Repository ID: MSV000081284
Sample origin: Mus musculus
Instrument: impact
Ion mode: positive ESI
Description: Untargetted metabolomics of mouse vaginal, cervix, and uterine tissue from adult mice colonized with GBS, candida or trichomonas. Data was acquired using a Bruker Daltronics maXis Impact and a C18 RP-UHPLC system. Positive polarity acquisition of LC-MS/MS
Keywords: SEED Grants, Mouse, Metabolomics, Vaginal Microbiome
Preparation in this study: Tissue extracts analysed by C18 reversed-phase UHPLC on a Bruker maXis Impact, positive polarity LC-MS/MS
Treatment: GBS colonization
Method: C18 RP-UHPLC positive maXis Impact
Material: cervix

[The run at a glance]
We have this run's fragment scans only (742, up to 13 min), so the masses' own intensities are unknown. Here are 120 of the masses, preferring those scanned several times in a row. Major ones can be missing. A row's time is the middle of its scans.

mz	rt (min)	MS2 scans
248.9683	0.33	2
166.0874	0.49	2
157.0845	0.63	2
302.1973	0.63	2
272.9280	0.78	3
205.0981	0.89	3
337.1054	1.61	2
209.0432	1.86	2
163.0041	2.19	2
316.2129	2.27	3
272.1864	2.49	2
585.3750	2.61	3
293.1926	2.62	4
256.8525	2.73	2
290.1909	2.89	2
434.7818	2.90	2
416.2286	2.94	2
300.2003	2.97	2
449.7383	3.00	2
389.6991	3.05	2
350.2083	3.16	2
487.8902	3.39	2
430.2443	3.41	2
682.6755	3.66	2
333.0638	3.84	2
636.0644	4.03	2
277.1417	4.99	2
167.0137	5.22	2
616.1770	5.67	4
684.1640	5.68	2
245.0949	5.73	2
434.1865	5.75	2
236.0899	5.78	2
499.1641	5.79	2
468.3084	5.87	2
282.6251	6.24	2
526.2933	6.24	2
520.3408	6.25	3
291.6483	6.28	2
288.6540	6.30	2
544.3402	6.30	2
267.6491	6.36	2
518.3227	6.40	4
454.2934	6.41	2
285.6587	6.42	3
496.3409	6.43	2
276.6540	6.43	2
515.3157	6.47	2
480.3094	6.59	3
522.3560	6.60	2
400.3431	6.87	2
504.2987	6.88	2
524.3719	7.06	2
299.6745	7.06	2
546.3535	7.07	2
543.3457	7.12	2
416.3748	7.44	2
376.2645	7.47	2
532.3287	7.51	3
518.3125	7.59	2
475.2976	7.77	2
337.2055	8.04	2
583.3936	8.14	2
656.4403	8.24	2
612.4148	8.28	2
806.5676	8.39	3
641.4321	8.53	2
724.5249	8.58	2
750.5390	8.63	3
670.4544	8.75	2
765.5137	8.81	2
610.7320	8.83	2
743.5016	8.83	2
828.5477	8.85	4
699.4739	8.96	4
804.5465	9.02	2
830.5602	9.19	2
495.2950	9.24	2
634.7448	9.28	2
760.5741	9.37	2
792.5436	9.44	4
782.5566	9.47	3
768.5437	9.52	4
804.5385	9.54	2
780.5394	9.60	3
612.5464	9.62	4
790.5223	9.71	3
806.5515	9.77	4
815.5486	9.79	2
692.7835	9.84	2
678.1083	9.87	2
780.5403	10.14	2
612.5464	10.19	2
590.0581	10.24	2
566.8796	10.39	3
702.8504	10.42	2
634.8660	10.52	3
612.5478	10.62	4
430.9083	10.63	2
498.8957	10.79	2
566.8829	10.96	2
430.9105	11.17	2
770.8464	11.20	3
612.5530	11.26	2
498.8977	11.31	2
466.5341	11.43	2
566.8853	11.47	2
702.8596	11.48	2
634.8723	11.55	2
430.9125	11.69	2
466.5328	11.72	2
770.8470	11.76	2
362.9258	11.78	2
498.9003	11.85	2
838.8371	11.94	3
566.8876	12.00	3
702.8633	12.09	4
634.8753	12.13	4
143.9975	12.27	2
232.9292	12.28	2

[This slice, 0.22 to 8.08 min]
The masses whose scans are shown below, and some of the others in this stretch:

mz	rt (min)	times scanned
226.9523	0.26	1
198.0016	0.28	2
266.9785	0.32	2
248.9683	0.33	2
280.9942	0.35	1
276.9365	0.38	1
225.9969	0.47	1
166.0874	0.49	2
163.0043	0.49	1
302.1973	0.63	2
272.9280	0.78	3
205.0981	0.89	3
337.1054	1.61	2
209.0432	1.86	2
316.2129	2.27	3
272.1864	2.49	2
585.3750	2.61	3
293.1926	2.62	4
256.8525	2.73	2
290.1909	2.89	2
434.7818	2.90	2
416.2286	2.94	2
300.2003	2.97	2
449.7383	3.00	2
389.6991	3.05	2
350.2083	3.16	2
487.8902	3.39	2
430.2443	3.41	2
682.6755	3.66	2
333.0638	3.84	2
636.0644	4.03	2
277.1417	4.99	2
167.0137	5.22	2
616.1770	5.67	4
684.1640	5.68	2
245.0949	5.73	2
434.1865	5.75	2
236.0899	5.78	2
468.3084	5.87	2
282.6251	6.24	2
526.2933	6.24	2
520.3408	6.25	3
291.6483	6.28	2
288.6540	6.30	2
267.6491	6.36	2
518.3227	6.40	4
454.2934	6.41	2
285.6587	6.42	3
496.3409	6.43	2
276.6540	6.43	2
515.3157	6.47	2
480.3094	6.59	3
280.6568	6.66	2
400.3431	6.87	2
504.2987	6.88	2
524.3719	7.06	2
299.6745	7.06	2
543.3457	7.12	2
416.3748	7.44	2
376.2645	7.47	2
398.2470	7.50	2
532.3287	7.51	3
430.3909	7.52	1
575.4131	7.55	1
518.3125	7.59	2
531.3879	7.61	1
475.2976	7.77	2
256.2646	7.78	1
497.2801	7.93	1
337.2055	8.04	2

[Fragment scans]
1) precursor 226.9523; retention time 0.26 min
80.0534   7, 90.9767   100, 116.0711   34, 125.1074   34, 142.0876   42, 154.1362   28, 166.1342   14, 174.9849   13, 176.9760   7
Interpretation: Likely salt cluster ion. A better scan would help confirm this. Confidence 0.95.

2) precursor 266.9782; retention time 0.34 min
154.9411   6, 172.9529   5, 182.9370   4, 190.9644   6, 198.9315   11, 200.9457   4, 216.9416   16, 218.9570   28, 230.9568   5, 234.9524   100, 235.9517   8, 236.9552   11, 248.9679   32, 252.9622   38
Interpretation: Likely inorganic or metal-containing ion. Confidence 0.80.

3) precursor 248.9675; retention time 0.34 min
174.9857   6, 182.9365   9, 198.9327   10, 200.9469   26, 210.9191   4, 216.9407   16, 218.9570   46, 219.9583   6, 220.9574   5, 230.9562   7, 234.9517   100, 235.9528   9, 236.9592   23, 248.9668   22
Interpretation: Likely inorganic or metal-containing ion. Confidence 0.80.

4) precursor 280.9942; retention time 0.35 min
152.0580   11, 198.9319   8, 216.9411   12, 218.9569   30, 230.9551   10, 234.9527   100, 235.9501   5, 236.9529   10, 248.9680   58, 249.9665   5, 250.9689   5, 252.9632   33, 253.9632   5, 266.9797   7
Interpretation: Likely inorganic or metal-containing ion. Confidence 0.80.

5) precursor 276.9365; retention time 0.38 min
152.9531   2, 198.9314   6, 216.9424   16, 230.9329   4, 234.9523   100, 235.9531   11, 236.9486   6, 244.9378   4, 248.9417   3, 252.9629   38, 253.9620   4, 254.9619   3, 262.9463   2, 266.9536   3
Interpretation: Likely inorganic or metal-containing ion. Confidence 0.80.

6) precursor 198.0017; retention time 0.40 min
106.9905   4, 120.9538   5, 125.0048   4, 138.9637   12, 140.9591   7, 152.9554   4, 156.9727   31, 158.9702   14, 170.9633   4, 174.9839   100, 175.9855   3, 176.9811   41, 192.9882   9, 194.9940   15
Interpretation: Likely inorganic or metal-containing ion. Confidence 0.80.

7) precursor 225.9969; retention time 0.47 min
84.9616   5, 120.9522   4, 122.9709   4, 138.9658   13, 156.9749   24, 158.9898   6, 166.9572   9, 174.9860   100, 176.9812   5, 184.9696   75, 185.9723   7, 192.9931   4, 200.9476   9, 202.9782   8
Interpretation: Likely inorganic or metal-containing ion. Confidence 0.80.

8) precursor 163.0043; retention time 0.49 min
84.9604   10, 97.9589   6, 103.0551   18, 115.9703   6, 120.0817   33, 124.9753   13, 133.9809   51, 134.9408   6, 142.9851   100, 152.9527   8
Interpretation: Likely inorganic or metal-containing ion. Confidence 0.80.

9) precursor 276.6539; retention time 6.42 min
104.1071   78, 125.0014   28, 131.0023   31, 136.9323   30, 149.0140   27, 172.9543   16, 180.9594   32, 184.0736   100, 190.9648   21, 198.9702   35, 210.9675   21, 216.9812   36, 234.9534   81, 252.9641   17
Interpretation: Likely inorganic or metal-containing ion. A better scan would help confirm this. Confidence 0.60.

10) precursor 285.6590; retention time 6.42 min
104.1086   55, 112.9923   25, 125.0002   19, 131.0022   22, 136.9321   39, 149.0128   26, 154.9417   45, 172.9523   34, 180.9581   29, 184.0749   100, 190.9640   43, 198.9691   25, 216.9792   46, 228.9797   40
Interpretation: Likely inorganic or metal-containing ion. A better scan would help confirm this. Confidence 0.72.

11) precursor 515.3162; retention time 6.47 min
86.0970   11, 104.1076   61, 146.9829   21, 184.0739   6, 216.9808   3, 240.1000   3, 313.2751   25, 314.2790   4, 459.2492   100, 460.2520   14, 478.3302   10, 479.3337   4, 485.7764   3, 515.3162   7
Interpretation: No confident formula. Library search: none.

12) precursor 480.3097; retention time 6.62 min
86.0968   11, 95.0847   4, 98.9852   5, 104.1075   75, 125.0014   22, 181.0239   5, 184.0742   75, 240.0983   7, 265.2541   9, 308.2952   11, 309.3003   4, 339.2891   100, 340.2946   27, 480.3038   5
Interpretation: The ion is C23H47NO7P+. A better scan would help confirm this. Confidence 0.98.
Annotated peaks: 308.2952 C20H38NO+ | 265.2541 C18H33O+ | 184.0742 C5H15NO4P+ | 125.0014 C2H6O4P+ | 104.1075 C5H14NO+ | 98.9852 H4O4P+ | 86.0968 C5H12N+

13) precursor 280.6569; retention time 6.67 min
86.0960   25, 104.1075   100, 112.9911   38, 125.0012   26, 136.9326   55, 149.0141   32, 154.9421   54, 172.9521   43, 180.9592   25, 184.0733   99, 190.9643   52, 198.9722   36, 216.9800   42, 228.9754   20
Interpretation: Likely inorganic or metal-containing ion. A better scan would help confirm this. Confidence 0.64.

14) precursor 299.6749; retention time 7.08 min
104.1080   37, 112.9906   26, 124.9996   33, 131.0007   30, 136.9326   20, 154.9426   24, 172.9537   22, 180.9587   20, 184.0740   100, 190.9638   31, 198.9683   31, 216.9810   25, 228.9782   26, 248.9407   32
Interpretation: No confident formula. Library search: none.

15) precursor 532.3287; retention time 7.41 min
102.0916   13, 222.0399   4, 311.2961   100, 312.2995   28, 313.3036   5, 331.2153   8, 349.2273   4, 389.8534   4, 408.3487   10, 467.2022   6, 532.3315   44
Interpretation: Tentative formulas, best first: C30H46NO7+, score 0.30. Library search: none.

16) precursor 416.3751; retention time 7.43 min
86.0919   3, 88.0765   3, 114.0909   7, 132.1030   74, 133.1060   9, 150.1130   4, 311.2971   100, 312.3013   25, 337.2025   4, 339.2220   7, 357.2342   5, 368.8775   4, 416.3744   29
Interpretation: [M+H]+ of C24H49NO4; a weak lead is CCCCCCCCCCCCCCCCCC(=O)OCCN(CCO)CCO or something close to it. Confidence 0.61.
Annotated peaks: 416.3744 C24H50NO4+ (precursor) | 311.2971 C20H39O2+ | 150.1130 C6H16NO3+ | 132.1030 C6H14NO2+

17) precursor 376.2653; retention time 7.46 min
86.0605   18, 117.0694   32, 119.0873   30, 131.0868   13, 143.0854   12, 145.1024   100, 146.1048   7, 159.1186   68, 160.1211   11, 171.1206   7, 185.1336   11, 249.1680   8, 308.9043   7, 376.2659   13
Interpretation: C26H34NO+; most likely C26H33NO as [M+H]+. No structure assigned. A better scan would help confirm this. Confidence 0.82.
Annotated peaks: 376.2659 C26H34NO+ (precursor) | 185.1336 C14H17+ | 159.1186 C12H15+ | 145.1024 C11H13+ | 143.0854 C11H11+ | 131.0868 C10H11+ | 86.0605 C4H8NO+

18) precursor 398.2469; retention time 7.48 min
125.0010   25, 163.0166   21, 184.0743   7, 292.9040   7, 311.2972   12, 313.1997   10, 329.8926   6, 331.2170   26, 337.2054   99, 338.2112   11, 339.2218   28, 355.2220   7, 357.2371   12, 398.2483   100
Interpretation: Elutes with scan 17, and together they fit one molecule, C26H33NO, as [M+H]+ there and [M+Na]+ here. The ion is then C26H33NNaO+.

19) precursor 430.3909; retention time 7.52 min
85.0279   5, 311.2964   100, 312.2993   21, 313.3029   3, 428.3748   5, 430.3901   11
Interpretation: [M]+ of C25H52NO4; a weak lead is bis(2-hydroxyethyl)-methyl-(2-octadecanoyloxyethyl)azanium, CCCCCCCCCCCCCCCCCC(=O)OCC[N+](C)(CCO)CCO or something close to it. Confidence 0.62.
Annotated peaks: 430.3901 C25H52NO4+ (precursor) | 311.2964 C20H39O2+ | 85.0279 C4H5O2+

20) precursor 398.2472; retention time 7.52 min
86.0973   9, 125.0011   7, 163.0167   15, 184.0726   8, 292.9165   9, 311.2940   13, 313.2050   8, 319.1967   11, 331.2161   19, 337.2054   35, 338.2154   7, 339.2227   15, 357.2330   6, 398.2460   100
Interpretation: Appears at about the same time as scan 17, and together they fit one molecule, C26H33NO, as [M+H]+ there and [M+Na]+ here. So this ion is probably C26H33NNaO+.

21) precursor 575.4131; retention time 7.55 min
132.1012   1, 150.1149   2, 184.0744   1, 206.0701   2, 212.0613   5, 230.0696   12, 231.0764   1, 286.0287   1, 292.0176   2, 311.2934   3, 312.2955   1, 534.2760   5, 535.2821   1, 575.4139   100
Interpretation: Ion formula probably C29H60NaO9+. This ion alone may not settle the call.

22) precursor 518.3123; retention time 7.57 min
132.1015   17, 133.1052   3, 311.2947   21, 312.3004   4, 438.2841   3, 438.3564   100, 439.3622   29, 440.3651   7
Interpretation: C24H49NNaO7S+; most likely C24H49NO7S as [M+Na]+. No structure assigned. Confidence 0.89.
Possible structures for C24H49NO7S [M+Na]+ (probability): CCCCCCCCCCCCCCCCCC(=O)OCCN(CCO)CCOS(=O)(=O)O (in silico) 0.21 | something else 0.79
Annotated peaks: 438.3564 C24H49NNaO4+ (loss of SO3) | 311.2947 C20H39O2+

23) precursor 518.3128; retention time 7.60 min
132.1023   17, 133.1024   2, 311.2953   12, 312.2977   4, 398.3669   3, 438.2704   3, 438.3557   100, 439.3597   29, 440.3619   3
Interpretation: C24H49NNaO7S+; most likely C24H49NO7S as [M+Na]+. No structure assigned. Confidence 0.89.
Possible structures for C24H49NO7S [M+Na]+ (probability): CCCCCCCCCCCCCCCCCC(=O)OCCN(CCO)CCOS(=O)(=O)O (in silico) 0.21 | something else 0.79
Annotated peaks: 438.3557 C24H49NNaO4+ (loss of SO3) | 311.2953 C20H39O2+ | 132.1023 C6H14NO2+

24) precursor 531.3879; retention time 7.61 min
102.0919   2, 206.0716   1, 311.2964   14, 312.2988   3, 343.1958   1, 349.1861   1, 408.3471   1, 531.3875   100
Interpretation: Ion formula probably C27H56NaO8+. Confidence 0.69. Class: Organooxygen compounds. This ion alone may not settle the call.
Annotated peaks: 531.3875 C27H56NaO8+ (precursor) | 349.1861 C14H30NaO8+ | 311.2964 C20H39O2+

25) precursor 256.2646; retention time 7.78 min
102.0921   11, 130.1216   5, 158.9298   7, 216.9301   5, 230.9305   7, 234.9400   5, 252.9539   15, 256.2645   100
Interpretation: Ion formula probably C16H34NO+. A better scan would help confirm this.

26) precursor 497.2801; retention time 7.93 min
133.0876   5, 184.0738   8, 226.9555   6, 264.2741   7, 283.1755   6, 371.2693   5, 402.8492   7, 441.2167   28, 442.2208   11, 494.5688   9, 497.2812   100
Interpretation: Ion formula probably C24H41N4O5S+. A better scan would help confirm this.

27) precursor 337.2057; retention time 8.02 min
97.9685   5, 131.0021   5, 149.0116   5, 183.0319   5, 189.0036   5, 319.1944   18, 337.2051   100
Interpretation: C19H30ClN2O+; most likely C19H29ClN2O as [M+H]+. No structure assigned. A better scan would help confirm this. Confidence 0.71.
Possible structures for C19H29ClN2O [M+H]+ (probability): CN1CCN(CC(c2cccc(Cl)c2)C2(O)CCCCC2)CC1 0.33 | something else 0.67
Annotated peaks: 337.2051 C19H30ClN2O+ (precursor) | 319.1944 C19H28ClN2+ (loss of H2O) | 183.0319 C8H8ClN2O+ | 131.0021 C4H4ClN2O+

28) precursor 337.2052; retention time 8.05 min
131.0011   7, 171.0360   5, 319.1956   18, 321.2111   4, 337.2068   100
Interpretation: C19H30ClN2O+; most likely C19H29ClN2O as [M+H]+. No structure assigned. A better scan would help confirm this. Confidence 0.72.
Possible structures for C19H29ClN2O [M+H]+ (probability): CN1CCN(CC(c2cccc(Cl)c2)C2(O)CCCCC2)CC1 0.37 | something else 0.63
Annotated peaks: 337.2068 C19H30ClN2O+ (precursor) | 319.1956 C19H28ClN2+ (loss of H2O) | 131.0011 C4H4ClN2O+

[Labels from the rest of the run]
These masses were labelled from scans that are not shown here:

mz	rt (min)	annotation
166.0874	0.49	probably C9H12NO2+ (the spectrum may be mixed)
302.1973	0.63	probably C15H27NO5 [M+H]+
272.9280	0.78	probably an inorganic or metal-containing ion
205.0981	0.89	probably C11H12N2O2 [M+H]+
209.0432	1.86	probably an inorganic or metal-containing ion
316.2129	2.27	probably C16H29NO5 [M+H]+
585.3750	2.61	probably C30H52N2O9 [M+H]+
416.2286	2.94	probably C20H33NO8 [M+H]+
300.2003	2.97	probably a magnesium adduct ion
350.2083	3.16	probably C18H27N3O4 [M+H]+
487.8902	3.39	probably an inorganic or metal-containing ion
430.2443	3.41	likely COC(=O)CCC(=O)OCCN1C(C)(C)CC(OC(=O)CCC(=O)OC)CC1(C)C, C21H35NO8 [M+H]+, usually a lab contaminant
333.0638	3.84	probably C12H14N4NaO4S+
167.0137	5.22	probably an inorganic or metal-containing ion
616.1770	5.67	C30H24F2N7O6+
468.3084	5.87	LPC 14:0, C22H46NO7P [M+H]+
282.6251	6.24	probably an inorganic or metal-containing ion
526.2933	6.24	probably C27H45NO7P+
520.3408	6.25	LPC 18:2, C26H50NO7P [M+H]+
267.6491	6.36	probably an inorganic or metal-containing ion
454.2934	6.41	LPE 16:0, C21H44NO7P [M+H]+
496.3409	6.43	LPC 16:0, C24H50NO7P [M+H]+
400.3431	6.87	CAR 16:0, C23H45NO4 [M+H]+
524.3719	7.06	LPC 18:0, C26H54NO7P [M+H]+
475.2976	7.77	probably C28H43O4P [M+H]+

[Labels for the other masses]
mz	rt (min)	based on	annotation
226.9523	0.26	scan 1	probably a salt cluster ion
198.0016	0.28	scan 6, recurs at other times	probably an inorganic or metal-containing ion (perhaps background, or a peak's tail)
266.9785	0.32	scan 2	probably an inorganic or metal-containing ion
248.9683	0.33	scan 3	probably an inorganic or metal-containing ion
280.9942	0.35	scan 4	probably an inorganic or metal-containing ion
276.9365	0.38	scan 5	probably an inorganic or metal-containing ion
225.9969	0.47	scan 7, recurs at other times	probably an inorganic or metal-containing ion (perhaps background, or a peak's tail)
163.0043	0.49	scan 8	probably an inorganic or metal-containing ion
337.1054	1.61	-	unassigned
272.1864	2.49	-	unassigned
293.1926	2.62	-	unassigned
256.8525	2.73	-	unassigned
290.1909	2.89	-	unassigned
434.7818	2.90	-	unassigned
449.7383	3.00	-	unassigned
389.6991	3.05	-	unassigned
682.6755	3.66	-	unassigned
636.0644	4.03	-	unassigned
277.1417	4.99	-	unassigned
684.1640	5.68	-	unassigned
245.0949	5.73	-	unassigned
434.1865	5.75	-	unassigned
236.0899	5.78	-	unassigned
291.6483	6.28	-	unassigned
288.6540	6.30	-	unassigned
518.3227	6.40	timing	probably [M+Na]+ of the molecule that gives 496.3409 (LPC 16:0)
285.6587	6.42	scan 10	probably an inorganic or metal-containing ion
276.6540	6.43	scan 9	probably an inorganic or metal-containing ion
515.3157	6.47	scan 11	unassigned
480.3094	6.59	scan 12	probably C23H47NO7P+
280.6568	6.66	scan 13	probably an inorganic or metal-containing ion
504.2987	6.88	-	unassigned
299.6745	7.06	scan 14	unassigned
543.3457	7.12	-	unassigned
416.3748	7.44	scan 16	tentatively CCCCCCCCCCCCCCCCCC(=O)OCCN(CCO)CCO or an isomer, C24H49NO4 [M+H]+, usually a lab contaminant
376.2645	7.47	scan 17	probably C26H33NO [M+H]+
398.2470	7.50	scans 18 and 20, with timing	probably [M+Na]+ of the molecule that gives 376.2645 (C26H33NO)
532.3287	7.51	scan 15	unassigned
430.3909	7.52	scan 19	tentatively bis(2-hydroxyethyl)-methyl-(2-octadecanoyloxyethyl)azanium or an isomer, C25H52NO4 [M]+, usually a lab contaminant
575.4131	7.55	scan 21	tentatively C29H60NaO9+
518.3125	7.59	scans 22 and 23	probably C24H49NO7S [M+Na]+
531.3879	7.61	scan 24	tentatively C27H56NaO8+
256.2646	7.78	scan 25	tentatively C16H34NO+
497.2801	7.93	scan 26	tentatively C24H41N4O5S+
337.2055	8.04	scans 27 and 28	probably C19H29ClN2O [M+H]+

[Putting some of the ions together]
- At 6.43 min, 2 masses probably come from one molecule, LPC 16:0 (C24H50NO7P): 496.3409 [M+H]+ and 518.3227 [M+Na]+.
- At 7.47 min, 2 masses probably come from one molecule, C26H33NO: 376.2645 [M+H]+ and 398.2470 [M+Na]+.